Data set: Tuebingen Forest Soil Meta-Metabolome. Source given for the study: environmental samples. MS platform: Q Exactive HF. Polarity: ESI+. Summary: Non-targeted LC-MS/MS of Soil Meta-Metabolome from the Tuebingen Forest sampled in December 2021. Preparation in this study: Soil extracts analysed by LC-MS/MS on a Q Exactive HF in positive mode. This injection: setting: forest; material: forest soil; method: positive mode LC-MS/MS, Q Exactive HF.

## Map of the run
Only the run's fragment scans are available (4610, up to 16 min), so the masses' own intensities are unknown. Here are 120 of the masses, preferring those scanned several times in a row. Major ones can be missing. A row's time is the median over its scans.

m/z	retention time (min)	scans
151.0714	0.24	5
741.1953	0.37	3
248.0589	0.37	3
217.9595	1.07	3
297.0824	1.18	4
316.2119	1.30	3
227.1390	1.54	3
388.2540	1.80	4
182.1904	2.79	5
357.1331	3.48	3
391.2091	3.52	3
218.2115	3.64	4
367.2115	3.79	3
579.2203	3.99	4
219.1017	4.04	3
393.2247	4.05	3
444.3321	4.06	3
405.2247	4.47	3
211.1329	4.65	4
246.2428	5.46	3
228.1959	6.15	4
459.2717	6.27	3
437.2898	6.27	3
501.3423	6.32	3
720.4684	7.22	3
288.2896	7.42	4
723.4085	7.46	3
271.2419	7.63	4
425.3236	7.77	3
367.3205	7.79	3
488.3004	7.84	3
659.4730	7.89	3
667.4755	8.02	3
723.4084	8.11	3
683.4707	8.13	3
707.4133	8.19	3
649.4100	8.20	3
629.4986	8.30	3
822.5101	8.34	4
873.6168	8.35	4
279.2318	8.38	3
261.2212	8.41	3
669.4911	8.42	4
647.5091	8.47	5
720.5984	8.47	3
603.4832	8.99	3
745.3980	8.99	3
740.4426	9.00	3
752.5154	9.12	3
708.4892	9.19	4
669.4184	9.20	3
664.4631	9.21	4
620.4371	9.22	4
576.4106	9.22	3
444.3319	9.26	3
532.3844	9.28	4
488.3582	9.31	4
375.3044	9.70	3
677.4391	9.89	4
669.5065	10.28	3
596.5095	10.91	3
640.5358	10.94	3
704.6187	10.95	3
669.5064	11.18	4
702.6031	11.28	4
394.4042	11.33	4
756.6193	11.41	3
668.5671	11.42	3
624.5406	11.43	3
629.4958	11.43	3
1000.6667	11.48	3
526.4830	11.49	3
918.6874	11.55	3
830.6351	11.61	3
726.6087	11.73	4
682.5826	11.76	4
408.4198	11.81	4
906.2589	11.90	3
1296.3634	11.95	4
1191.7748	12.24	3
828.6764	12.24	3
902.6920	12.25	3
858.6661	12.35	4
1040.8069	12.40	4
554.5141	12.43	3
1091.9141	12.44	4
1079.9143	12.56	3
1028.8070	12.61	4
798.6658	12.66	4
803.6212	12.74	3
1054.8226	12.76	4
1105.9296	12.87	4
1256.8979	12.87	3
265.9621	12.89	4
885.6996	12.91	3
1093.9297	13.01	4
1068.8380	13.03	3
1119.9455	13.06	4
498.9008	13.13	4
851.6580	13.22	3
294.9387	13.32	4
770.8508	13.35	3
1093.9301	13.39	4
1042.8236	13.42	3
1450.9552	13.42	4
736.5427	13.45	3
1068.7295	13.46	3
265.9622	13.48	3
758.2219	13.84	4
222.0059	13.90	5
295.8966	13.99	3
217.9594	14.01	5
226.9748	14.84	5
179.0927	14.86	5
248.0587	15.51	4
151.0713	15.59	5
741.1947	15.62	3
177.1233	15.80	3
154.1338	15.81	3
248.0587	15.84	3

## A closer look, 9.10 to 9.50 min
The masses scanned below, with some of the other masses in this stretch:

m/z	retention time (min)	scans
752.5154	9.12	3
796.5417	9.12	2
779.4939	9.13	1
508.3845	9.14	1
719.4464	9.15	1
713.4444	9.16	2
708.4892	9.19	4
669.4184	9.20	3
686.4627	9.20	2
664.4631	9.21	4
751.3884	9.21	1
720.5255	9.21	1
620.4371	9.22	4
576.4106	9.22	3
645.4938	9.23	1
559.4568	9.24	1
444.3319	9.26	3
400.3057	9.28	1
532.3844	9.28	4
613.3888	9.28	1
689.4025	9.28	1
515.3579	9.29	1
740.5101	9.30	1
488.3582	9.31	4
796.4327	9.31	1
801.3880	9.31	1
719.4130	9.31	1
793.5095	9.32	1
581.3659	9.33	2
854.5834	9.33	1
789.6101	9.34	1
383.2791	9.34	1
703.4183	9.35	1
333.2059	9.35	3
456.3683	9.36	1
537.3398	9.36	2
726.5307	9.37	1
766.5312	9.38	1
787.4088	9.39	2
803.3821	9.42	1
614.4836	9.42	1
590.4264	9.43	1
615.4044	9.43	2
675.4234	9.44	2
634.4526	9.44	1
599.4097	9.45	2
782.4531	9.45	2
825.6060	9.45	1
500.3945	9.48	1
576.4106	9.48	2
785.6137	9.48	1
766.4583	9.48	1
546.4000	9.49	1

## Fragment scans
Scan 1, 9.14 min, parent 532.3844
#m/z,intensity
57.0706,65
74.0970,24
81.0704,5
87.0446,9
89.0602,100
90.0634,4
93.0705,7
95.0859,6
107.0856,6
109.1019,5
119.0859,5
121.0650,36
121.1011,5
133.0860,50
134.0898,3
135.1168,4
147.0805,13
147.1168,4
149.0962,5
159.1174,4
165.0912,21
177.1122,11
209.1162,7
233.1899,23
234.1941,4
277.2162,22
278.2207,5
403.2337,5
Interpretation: Composition C28H54NO8+; not identified further. Likely class: Benzene and substituted derivatives.
Peaks:
57.0706: C4H9+
81.0704: C6H9+
87.0446: C4H7O2+
93.0705: C7H9+
95.0859: C7H11+
107.0856: C8H11+
109.1019: C8H13+
119.0859: C9H11+
121.0650: C8H9O+
147.0805: C10H11O+
149.0962: C10H13O+
165.0912: C10H13O2+
233.1899: C16H25O+
277.2162: C18H29O2+
403.2337: C20H35O8+

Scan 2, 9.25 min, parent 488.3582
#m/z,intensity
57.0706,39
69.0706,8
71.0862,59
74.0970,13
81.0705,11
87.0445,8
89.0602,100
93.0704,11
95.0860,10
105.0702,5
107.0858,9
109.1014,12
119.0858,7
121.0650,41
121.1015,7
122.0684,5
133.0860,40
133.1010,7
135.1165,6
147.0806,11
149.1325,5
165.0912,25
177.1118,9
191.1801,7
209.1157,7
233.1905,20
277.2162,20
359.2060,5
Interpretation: C26H50NO7+; most likely C26H46O7 as [M+NH4]+. No structure assigned.
Ranked candidates for C26H46O7 [M+NH4]+:
CC(C)(C)CC(C)(C)c1ccc(OCCOCCOCCOCCOCCOCCO)cc1, p=0.18
CCCCCCCCc1ccc(OCCOCCOCCOCCOCCOCCO)cc1, p=0.06
not listed, p=0.76
Peaks:
57.0706: C4H9+
69.0706: C5H9+
71.0862: C5H11+
81.0705: C6H9+
87.0445: C4H7O2+
93.0704: C7H9+
95.0860: C7H11+
105.0702: C8H9+
107.0858: C8H11+
109.1014: C8H13+
119.0858: C9H11+
121.0650: C8H9O+
147.0806: C10H11O+
149.1325: C11H17+
165.0912: C10H13O2+
191.1801: C14H23+
233.1905: C16H25O+
359.2060: C18H31O7+

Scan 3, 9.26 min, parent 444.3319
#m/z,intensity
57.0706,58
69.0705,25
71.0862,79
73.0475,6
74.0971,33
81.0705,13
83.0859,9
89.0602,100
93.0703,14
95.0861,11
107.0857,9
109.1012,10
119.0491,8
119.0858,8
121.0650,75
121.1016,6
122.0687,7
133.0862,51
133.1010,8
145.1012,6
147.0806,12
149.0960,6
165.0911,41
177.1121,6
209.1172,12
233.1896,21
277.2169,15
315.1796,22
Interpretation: Composition C24H46NO6+; not identified further.
Peaks:
57.0706: C4H9+
69.0705: C5H9+
71.0862: C5H11+
81.0705: C6H9+
83.0859: C6H11+
93.0703: C7H9+
95.0861: C7H11+
107.0857: C8H11+
109.1012: C8H13+
119.0491: C8H7O+
119.0858: C9H11+
121.0650: C8H9O+
147.0806: C10H11O+
149.0960: C10H13O+
165.0911: C10H13O2+
209.1172: C12H17O3+
233.1896: C16H25O+

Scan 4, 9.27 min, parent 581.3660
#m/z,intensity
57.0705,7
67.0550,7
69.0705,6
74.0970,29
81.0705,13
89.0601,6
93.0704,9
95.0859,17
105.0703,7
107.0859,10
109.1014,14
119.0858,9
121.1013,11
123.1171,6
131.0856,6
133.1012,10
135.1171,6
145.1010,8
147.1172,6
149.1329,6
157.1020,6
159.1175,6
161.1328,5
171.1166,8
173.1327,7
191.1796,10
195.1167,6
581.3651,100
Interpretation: Composition C30H54NaO9+; not identified further. This ion alone may not settle the call.
Peaks:
57.0705: C4H9+
67.0550: C5H7+
69.0705: C5H9+
81.0705: C6H9+
89.0601: C4H9O2+
93.0704: C7H9+
95.0859: C7H11+
105.0703: C8H9+
107.0859: C8H11+
109.1014: C8H13+
119.0858: C9H11+
131.0856: C10H11+
149.1329: C11H17+
157.1020: C12H13+
161.1328: C12H17+
171.1166: C13H15+
173.1327: C13H17+
191.1796: C14H23+
195.1167: C15H15+
581.3651: C30H54NaO9+ (precursor)

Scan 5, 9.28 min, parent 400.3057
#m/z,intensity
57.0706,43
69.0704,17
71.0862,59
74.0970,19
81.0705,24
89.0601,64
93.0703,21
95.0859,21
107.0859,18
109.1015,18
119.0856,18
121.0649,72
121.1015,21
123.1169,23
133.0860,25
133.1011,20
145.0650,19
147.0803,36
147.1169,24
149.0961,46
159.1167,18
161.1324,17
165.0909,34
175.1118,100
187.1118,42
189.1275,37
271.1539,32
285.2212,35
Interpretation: [M+NH4]+ of C22H38O5; a weak lead is Triton X-45(n=4), CC(C)(C)CC(C)(C)c1ccc(OCCOCCOCCOCCO)cc1 or something close to it.
Ranked candidates for C22H38O5 [M+NH4]+:
Triton X-45(n=4), CC(C)(C)CC(C)(C)c1ccc(OCCOCCOCCOCCO)cc1, p=0.26
not listed, p=0.74
Peaks:
57.0706: C4H9+
69.0704: C5H9+
71.0862: C5H11+
81.0705: C6H9+
93.0703: C7H9+
95.0859: C7H11+
107.0859: C8H11+
109.1015: C8H13+
119.0856: C9H11+
121.0649: C8H9O+
145.0650: C10H9O+
147.0803: C10H11O+
149.0961: C10H13O+
161.1324: C12H17+
165.0909: C10H13O2+
175.1118: C12H15O+
187.1118: C13H15O+
189.1275: C13H17O+
271.1539: C14H23O5+
285.2212: C20H29O+

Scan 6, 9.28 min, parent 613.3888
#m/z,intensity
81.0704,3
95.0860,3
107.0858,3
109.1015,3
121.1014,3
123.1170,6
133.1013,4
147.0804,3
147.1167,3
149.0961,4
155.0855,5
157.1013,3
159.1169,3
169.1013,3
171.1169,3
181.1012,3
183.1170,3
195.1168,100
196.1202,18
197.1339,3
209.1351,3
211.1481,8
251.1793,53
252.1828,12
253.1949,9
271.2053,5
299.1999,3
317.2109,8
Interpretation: By mass alone: 155.0855 C12H11+.

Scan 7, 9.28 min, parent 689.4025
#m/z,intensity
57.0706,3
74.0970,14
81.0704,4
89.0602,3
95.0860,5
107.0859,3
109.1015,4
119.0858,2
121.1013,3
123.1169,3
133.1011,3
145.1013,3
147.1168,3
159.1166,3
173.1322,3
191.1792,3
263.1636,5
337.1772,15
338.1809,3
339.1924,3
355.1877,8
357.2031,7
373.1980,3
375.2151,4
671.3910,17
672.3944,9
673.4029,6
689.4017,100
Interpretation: C40H58NaO8+; most likely C40H58O8 as [M+Na]+. No structure assigned.
Peaks:
57.0706: C4H9+
81.0704: C6H9+
95.0860: C7H11+
107.0859: C8H11+
109.1015: C8H13+
119.0858: C9H11+
173.1322: C13H17+
191.1792: C14H23+
263.1636: C16H23O3+
337.1772: C20H26NaO3+
355.1877: C20H28NaO4+
357.2031: C20H30NaO4+
373.1980: C20H30NaO5+
375.2151: C20H32NaO5+
671.3910: C40H56NaO7+
689.4017: C40H58NaO8+ (precursor)

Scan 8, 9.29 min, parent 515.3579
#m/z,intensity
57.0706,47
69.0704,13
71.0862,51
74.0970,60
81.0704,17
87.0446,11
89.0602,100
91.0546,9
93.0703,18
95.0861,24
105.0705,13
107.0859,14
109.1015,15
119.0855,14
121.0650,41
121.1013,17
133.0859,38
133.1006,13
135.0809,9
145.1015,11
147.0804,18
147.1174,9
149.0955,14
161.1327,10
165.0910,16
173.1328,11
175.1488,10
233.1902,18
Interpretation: [M+H]+ of C28H50O8; best candidate, uncertain: CC(C)(C)CC(C)(C)c1ccc(OCCOCCOCCOCCOCCOCCOCCO)cc1. Likely class: Benzene and substituted derivatives. This scan alone may not settle the call.
Ranked candidates for C28H50O8 [M+H]+:
CC(C)(C)CC(C)(C)c1ccc(OCCOCCOCCOCCOCCOCCOCCO)cc1, p=0.64
not listed, p=0.36
Peaks:
57.0706: C4H9+
69.0704: C5H9+
71.0862: C5H11+
81.0704: C6H9+
87.0446: C4H7O2+
91.0546: C7H7+
93.0703: C7H9+
95.0861: C7H11+
105.0705: C8H9+
107.0859: C8H11+
109.1015: C8H13+
119.0855: C9H11+
121.0650: C8H9O+
135.0809: C9H11O+
147.0804: C10H11O+
149.0955: C10H13O+
161.1327: C12H17+
165.0910: C10H13O2+
173.1328: C13H17+
175.1488: C13H19+
233.1902: C16H25O+

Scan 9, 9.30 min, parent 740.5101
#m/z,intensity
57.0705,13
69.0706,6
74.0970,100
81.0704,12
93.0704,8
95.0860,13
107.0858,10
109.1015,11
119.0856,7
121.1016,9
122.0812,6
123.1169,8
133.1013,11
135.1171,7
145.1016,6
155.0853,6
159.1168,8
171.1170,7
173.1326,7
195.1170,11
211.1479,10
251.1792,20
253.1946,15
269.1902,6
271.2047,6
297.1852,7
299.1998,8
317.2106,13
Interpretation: By mass alone: 173.1326 C13H17+, 171.1170 C13H15+, 155.0853 C12H11+, 122.0812 C4H12NO3+, 119.0856 C9H11+, 109.1015 C8H13+, 107.0858 C8H11+, 95.0860 C7H11+, 93.0704 C7H9+, 81.0704 C6H9+. Tentative formulas, best first: C44H70NO8+ 0.44.

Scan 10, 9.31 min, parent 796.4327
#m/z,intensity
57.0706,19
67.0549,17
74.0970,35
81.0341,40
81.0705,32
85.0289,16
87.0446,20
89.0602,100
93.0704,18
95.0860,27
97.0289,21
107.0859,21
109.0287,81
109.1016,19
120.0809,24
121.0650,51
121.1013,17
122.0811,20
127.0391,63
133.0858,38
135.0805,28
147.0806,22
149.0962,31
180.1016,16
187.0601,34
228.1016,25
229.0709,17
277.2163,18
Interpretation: By mass alone: 149.0962 C10H13O+, 135.0805 C9H11O+, 127.0391 C6H7O3+, 122.0811 C4H12NO3+, 121.0650 C8H9O+, 120.0809 C8H10N+, 109.1016 C8H13+, 109.0287 C6H5O2+, 107.0859 C8H11+, 97.0289 C5H5O2+, 95.0860 C7H11+, 93.0704 C7H9+, 89.0602 C4H9O2+, 87.0446 C4H7O2+, 85.0289 C4H5O2+, 81.0341 C5H5O+.

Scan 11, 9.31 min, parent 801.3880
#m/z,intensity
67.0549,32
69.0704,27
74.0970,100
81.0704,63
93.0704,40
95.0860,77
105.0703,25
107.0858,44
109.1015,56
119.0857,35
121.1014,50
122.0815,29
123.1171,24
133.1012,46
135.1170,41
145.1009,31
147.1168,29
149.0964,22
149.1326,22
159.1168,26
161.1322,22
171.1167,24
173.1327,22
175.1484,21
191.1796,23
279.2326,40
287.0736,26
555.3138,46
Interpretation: By mass alone: 173.1327 C13H17+, 171.1167 C13H15+, 161.1322 C12H17+, 149.1326 C11H17+, 149.0964 C10H13O+, 122.0815 C4H12NO3+, 119.0857 C9H11+, 109.1015 C8H13+, 107.0858 C8H11+, 105.0703 C8H9+, 95.0860 C7H11+, 93.0704 C7H9+, 81.0704 C6H9+, 69.0704 C5H9+.

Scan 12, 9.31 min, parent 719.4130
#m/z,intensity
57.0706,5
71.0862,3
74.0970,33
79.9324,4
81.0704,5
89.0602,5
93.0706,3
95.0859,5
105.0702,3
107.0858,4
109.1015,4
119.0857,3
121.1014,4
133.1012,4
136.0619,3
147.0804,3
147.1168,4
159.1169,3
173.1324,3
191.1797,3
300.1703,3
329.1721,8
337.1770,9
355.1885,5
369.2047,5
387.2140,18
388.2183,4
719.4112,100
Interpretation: By mass alone: 173.1324 C13H17+, 136.0619 C5H6N5+, 119.0857 C9H11+, 109.1015 C8H13+, 107.0858 C8H11+, 105.0702 C8H9+, 95.0859 C7H11+, 89.0602 C4H9O2+, 81.0704 C6H9+.

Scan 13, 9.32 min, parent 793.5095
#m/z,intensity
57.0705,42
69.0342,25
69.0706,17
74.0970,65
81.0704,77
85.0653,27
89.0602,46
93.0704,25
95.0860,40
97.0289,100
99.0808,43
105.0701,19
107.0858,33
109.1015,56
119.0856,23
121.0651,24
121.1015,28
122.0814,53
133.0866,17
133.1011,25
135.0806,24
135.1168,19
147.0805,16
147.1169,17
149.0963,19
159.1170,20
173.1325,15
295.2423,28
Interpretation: Tentative composition C44H73O12+.
Peaks:
57.0705: C4H9+
69.0342: C4H5O+
69.0706: C5H9+
81.0704: C6H9+
85.0653: C5H9O+
93.0704: C7H9+
95.0860: C7H11+
97.0289: C5H5O2+
99.0808: C6H11O+
105.0701: C8H9+
107.0858: C8H11+
109.1015: C8H13+
119.0856: C9H11+
121.0651: C8H9O+
135.0806: C9H11O+
147.0805: C10H11O+
149.0963: C10H13O+
173.1325: C13H17+
295.2423: C22H31+

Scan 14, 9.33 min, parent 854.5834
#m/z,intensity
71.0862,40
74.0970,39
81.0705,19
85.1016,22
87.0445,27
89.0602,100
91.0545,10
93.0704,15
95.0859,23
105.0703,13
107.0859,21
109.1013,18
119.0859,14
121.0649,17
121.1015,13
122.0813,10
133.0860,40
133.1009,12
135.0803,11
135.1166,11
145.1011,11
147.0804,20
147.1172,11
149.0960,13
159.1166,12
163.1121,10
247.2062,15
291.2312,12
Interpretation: Tentative composition C43H84NO15+.
Peaks:
71.0862: C5H11+
81.0705: C6H9+
85.1016: C6H13+
87.0445: C4H7O2+
89.0602: C4H9O2+
91.0545: C7H7+
93.0704: C7H9+
95.0859: C7H11+
105.0703: C8H9+
107.0859: C8H11+
109.1013: C8H13+
119.0859: C9H11+
121.0649: C8H9O+
135.0803: C9H11O+
147.0804: C10H11O+
149.0960: C10H13O+
163.1121: C11H15O+
247.2062: C17H27O+
291.2312: C19H31O2+

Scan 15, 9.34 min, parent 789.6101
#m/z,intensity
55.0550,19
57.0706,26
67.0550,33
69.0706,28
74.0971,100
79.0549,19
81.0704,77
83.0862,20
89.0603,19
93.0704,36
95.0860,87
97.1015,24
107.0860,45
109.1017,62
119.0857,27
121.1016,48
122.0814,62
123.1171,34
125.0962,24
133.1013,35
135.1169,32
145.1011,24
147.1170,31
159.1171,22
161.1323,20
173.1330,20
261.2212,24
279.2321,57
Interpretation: By mass alone: 173.1330 C13H17+, 161.1323 C12H17+, 125.0962 C8H13O+, 122.0814 C4H12NO3+, 119.0857 C9H11+, 109.1017 C8H13+, 107.0860 C8H11+, 97.1015 C7H13+, 95.0860 C7H11+, 93.0704 C7H9+, 81.0704 C6H9+.

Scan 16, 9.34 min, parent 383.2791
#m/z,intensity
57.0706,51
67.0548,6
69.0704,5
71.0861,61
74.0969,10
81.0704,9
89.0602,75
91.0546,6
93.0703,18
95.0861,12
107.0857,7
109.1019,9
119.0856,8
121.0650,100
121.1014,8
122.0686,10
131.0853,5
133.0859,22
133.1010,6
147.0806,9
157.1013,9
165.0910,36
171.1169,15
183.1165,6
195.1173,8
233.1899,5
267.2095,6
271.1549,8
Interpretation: Elutes with scan 5, and the two masses fit one molecule, C22H38O5, as [M+NH4]+ there and [M+H]+ here. [M+H]+ of C22H38O5; a weak lead is Triton X-45(n=4), CC(C)(C)CC(C)(C)c1ccc(OCCOCCOCCOCCO)cc1 or something close to it.
Ranked candidates for C22H38O5 [M+H]+:
Triton X-45(n=4), CC(C)(C)CC(C)(C)c1ccc(OCCOCCOCCOCCO)cc1, p=0.20
2-[2-[2-[2-(4-octylphenoxy)ethoxy]ethoxy]ethoxy]ethanol, CCCCCCCCc1ccc(OCCOCCOCCOCCO)cc1, p=0.08
not listed, p=0.72
Peaks:
57.0706: C4H9+
67.0548: C5H7+
69.0704: C5H9+
71.0861: C5H11+
81.0704: C6H9+
91.0546: C7H7+
93.0703: C7H9+
95.0861: C7H11+
107.0857: C8H11+
109.1019: C8H13+
119.0856: C9H11+
121.0650: C8H9O+
131.0853: C10H11+
147.0806: C10H11O+
157.1013: C12H13+
165.0910: C10H13O2+
171.1169: C13H15+
183.1165: C14H15+
195.1173: C15H15+
233.1899: C16H25O+
271.1549: C14H23O5+

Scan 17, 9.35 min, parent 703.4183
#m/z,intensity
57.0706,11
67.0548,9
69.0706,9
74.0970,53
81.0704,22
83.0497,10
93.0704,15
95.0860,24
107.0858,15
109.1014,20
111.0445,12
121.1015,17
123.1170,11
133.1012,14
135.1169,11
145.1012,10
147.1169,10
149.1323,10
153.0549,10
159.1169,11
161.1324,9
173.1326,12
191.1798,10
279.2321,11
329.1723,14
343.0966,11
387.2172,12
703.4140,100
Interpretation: By mass alone: 173.1326 C13H17+, 161.1324 C12H17+, 153.0549 C8H9O3+, 149.1323 C11H17+, 111.0445 C6H7O2+, 109.1014 C8H13+, 107.0858 C8H11+, 95.0860 C7H11+, 93.0704 C7H9+, 83.0497 C5H7O+, 81.0704 C6H9+.

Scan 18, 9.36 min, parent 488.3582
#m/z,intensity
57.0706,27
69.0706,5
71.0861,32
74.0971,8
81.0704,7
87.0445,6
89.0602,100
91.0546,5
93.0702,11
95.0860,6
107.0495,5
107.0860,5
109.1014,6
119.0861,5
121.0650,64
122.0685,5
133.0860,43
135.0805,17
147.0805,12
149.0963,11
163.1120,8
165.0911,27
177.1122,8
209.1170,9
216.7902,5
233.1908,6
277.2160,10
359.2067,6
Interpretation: [M+NH4]+ of C26H46O7; a weak lead is CC(C)(C)CC(C)(C)c1ccc(OCCOCCOCCOCCOCCOCCO)cc1 or something close to it.
Ranked candidates for C26H46O7 [M+NH4]+:
CC(C)(C)CC(C)(C)c1ccc(OCCOCCOCCOCCOCCOCCO)cc1, p=0.18
CCCCCCCCc1ccc(OCCOCCOCCOCCOCCOCCO)cc1, p=0.06
not listed, p=0.76
Peaks:
57.0706: C4H9+
69.0706: C5H9+
71.0861: C5H11+
81.0704: C6H9+
87.0445: C4H7O2+
91.0546: C7H7+
93.0702: C7H9+
95.0860: C7H11+
107.0495: C7H7O+
107.0860: C8H11+
109.1014: C8H13+
119.0861: C9H11+
121.0650: C8H9O+
135.0805: C9H11O+
147.0805: C10H11O+
149.0963: C10H13O+
163.1120: C11H15O+
165.0911: C10H13O2+
209.1170: C12H17O3+
233.1908: C16H25O+
359.2067: C18H31O7+

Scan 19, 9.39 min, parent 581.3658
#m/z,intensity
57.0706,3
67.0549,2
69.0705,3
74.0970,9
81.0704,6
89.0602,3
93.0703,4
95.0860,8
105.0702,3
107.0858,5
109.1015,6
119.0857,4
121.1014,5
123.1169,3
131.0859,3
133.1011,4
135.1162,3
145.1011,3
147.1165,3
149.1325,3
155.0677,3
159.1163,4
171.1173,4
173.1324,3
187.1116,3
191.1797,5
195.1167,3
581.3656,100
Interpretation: Composition C30H54NaO9+; not identified further. This ion alone may not settle the call.
Peaks:
57.0706: C4H9+
67.0549: C5H7+
69.0705: C5H9+
81.0704: C6H9+
89.0602: C4H9O2+
93.0703: C7H9+
95.0860: C7H11+
105.0702: C8H9+
107.0858: C8H11+
109.1015: C8H13+
119.0857: C9H11+
131.0859: C10H11+
149.1325: C11H17+
155.0677: C6H12NaO3+
171.1173: C13H15+
173.1324: C13H17+
187.1116: C13H15O+
191.1797: C14H23+
195.1167: C15H15+
581.3656: C30H54NaO9+ (precursor)

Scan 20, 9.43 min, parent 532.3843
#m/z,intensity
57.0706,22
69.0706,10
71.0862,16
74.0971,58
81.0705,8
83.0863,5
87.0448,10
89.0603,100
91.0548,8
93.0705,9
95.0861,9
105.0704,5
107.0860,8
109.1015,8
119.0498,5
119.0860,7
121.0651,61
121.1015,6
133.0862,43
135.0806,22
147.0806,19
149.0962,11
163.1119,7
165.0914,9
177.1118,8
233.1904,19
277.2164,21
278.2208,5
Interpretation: Appears at about the same time as scan 8, and together they fit one molecule, C28H50O8, as [M+H]+ there and [M+NH4]+ here. The ion is then C28H54NO8+.
Peaks:
57.0706: C4H9+
69.0706: C5H9+
71.0862: C5H11+
81.0705: C6H9+
83.0863: C6H11+
87.0448: C4H7O2+
91.0548: C7H7+
93.0705: C7H9+
95.0861: C7H11+
105.0704: C8H9+
107.0860: C8H11+
109.1015: C8H13+
119.0498: C8H7O+
119.0860: C9H11+
121.0651: C8H9O+
135.0806: C9H11O+
147.0806: C10H11O+
149.0962: C10H13O+
163.1119: C11H15O+
165.0914: C10H13O2+
233.1904: C16H25O+
277.2164: C18H29O2+

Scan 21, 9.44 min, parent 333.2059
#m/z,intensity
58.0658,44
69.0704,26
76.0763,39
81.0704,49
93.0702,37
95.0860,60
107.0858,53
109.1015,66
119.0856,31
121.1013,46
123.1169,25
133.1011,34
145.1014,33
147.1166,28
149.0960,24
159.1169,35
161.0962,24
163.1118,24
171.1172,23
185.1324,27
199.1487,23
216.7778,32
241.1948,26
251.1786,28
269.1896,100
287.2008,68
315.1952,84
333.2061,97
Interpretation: C20H29O4+; most likely C20H28O4 as [M+H]+. No structure assigned. Likely class: Prenol lipids.
Peaks:
69.0704: C5H9+
81.0704: C6H9+
93.0702: C7H9+
95.0860: C7H11+
107.0858: C8H11+
109.1015: C8H13+
119.0856: C9H11+
149.0960: C10H13O+
161.0962: C11H13O+
163.1118: C11H15O+
171.1172: C13H15+
185.1324: C14H17+
199.1487: C15H19+
241.1948: C18H25+
269.1896: C19H25O+
287.2008: C19H27O2+
315.1952: C20H27O3+
333.2061: C20H29O4+ (precursor)

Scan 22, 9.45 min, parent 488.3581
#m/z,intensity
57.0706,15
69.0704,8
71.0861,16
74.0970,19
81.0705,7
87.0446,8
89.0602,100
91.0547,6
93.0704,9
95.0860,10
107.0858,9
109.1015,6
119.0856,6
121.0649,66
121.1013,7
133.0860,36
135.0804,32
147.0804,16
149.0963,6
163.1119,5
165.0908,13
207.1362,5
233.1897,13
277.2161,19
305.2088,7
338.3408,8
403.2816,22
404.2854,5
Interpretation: [M+NH4]+ of C26H46O7; a weak lead is CC(C)(C)CC(C)(C)c1ccc(OCCOCCOCCOCCOCCOCCO)cc1 or something close to it.
Ranked candidates for C26H46O7 [M+NH4]+:
CC(C)(C)CC(C)(C)c1ccc(OCCOCCOCCOCCOCCOCCO)cc1, p=0.18
CCCCCCCCc1ccc(OCCOCCOCCOCCOCCOCCO)cc1, p=0.06
not listed, p=0.76
Peaks:
57.0706: C4H9+
69.0704: C5H9+
71.0861: C5H11+
81.0705: C6H9+
87.0446: C4H7O2+
91.0547: C7H7+
93.0704: C7H9+
95.0860: C7H11+
107.0858: C8H11+
109.1015: C8H13+
119.0856: C9H11+
121.0649: C8H9O+
135.0804: C9H11O+
147.0804: C10H11O+
149.0963: C10H13O+
163.1119: C11H15O+
165.0908: C10H13O2+
233.1897: C16H25O+

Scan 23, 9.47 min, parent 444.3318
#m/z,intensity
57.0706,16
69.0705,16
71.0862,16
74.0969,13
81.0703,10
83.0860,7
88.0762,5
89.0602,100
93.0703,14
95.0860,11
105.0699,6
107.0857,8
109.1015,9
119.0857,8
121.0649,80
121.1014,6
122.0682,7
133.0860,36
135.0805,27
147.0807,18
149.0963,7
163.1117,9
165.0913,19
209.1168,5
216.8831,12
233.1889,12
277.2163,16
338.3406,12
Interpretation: [M+NH4]+ of C24H42O6; a weak lead is CC(C)(C)CC(C)(C)c1ccc(OCCOCCOCCOCCOCCO)cc1 or something close to it.
Ranked candidates for C24H42O6 [M+NH4]+:
CC(C)(C)CC(C)(C)c1ccc(OCCOCCOCCOCCOCCO)cc1, p=0.36
not listed, p=0.64
Peaks:
57.0706: C4H9+
69.0705: C5H9+
71.0862: C5H11+
81.0703: C6H9+
83.0860: C6H11+
93.0703: C7H9+
95.0860: C7H11+
105.0699: C8H9+
107.0857: C8H11+
109.1015: C8H13+
119.0857: C9H11+
121.0649: C8H9O+
135.0805: C9H11O+
147.0807: C10H11O+
149.0963: C10H13O+
163.1117: C11H15O+
165.0913: C10H13O2+
209.1168: C12H17O3+

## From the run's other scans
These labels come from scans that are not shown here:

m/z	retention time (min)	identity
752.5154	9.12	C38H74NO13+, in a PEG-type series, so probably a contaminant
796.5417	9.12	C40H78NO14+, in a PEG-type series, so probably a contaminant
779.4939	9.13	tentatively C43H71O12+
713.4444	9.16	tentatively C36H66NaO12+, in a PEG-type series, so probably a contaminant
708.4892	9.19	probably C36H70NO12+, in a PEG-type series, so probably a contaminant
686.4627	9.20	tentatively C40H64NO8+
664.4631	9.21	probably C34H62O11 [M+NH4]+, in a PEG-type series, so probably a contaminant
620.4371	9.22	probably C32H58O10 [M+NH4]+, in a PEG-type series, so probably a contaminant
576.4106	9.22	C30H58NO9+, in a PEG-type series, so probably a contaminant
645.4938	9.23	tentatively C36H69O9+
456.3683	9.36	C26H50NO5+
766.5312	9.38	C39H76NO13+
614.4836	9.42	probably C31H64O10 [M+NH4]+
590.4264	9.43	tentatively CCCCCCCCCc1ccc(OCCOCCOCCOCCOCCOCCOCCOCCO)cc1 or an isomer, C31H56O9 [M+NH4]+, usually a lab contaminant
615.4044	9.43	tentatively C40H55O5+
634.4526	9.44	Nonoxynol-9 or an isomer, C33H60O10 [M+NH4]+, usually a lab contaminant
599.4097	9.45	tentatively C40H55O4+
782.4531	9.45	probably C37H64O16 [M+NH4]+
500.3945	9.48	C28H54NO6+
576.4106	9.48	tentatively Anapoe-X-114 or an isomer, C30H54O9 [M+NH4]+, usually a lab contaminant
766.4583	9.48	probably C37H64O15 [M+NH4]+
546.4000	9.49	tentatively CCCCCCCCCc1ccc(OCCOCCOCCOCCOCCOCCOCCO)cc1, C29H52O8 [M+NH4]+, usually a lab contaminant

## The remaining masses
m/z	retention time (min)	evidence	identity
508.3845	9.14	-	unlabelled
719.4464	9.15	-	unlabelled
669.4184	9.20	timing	probably [M+Na]+ of the molecule that gives 664.4631 (C34H62O11), in a PEG-type series, so probably a contaminant
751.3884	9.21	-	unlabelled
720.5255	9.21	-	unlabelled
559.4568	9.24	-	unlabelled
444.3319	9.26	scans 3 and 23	tentatively CC(C)(C)CC(C)(C)c1ccc(OCCOCCOCCOCCOCCO)cc1 or an isomer, C24H42O6 [M+NH4]+, usually a lab contaminant
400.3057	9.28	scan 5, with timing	probably [M+NH4]+ of the molecule that gives 383.2791 (tentatively Triton X-45(n=4) or an isomer), usually a lab contaminant
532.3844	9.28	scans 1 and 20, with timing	probably [M+NH4]+ of the molecule that gives 515.3579 (C28H50O8), usually a lab contaminant
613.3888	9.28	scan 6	unlabelled
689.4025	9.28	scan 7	probably C40H58O8 [M+Na]+
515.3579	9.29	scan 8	tentatively CC(C)(C)CC(C)(C)c1ccc(OCCOCCOCCOCCOCCOCCOCCO)cc1, C28H50O8 [M+H]+, usually a lab contaminant
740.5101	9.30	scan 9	unlabelled
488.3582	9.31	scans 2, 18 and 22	tentatively CC(C)(C)CC(C)(C)c1ccc(OCCOCCOCCOCCOCCOCCO)cc1 or an isomer, C26H46O7 [M+NH4]+, usually a lab contaminant
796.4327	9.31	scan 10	unlabelled
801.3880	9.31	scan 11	unlabelled
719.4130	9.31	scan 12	unlabelled
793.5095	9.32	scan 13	tentatively C44H73O12+
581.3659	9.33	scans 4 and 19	probably C30H54NaO9+, in a PEG-type series, so probably a contaminant
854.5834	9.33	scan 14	tentatively C43H84NO15+
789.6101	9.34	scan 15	unlabelled
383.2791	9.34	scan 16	tentatively Triton X-45(n=4) or an isomer, C22H38O5 [M+H]+, usually a lab contaminant
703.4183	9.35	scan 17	unlabelled
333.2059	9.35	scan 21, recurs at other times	probably C20H28O4 [M+H]+ (perhaps background, or a peak's tail)
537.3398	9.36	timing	probably [M+Na]+ of the molecule that gives 515.3579 (C28H50O8), usually a lab contaminant
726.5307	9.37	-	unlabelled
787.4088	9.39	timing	probably [M+Na]+ of the molecule that gives 782.4531 (C37H64O16)
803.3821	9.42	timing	probably [M+K]+ of the molecule that gives 782.4531 (C37H64O16)
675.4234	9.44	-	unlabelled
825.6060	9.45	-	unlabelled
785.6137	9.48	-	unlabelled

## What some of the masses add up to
- At 9.21 min, 2 masses probably come from one molecule, C34H62O11, in a PEG-type series, so probably a contaminant: 664.4631 [M+NH4]+ and 669.4184 [M+Na]+.
- At 9.29 min, 3 masses probably come from one molecule, tentatively CC(C)(C)CC(C)(C)c1ccc(OCCOCCOCCOCCOCCOCCOCCO)cc1 (C28H50O8), usually a lab contaminant: 515.3579 [M+H]+, 537.3398 [M+Na]+ and 532.3844 [M+NH4]+.
- At 9.34 min, 2 masses probably come from one molecule, tentatively Triton X-45(n=4) or an isomer (C22H38O5), usually a lab contaminant: 383.2791 [M+H]+ and 400.3057 [M+NH4]+.
- At 9.45 min, 3 masses probably come from one molecule, C37H64O16: 782.4531 [M+NH4]+, 787.4088 [M+Na]+ and 803.3821 [M+K]+.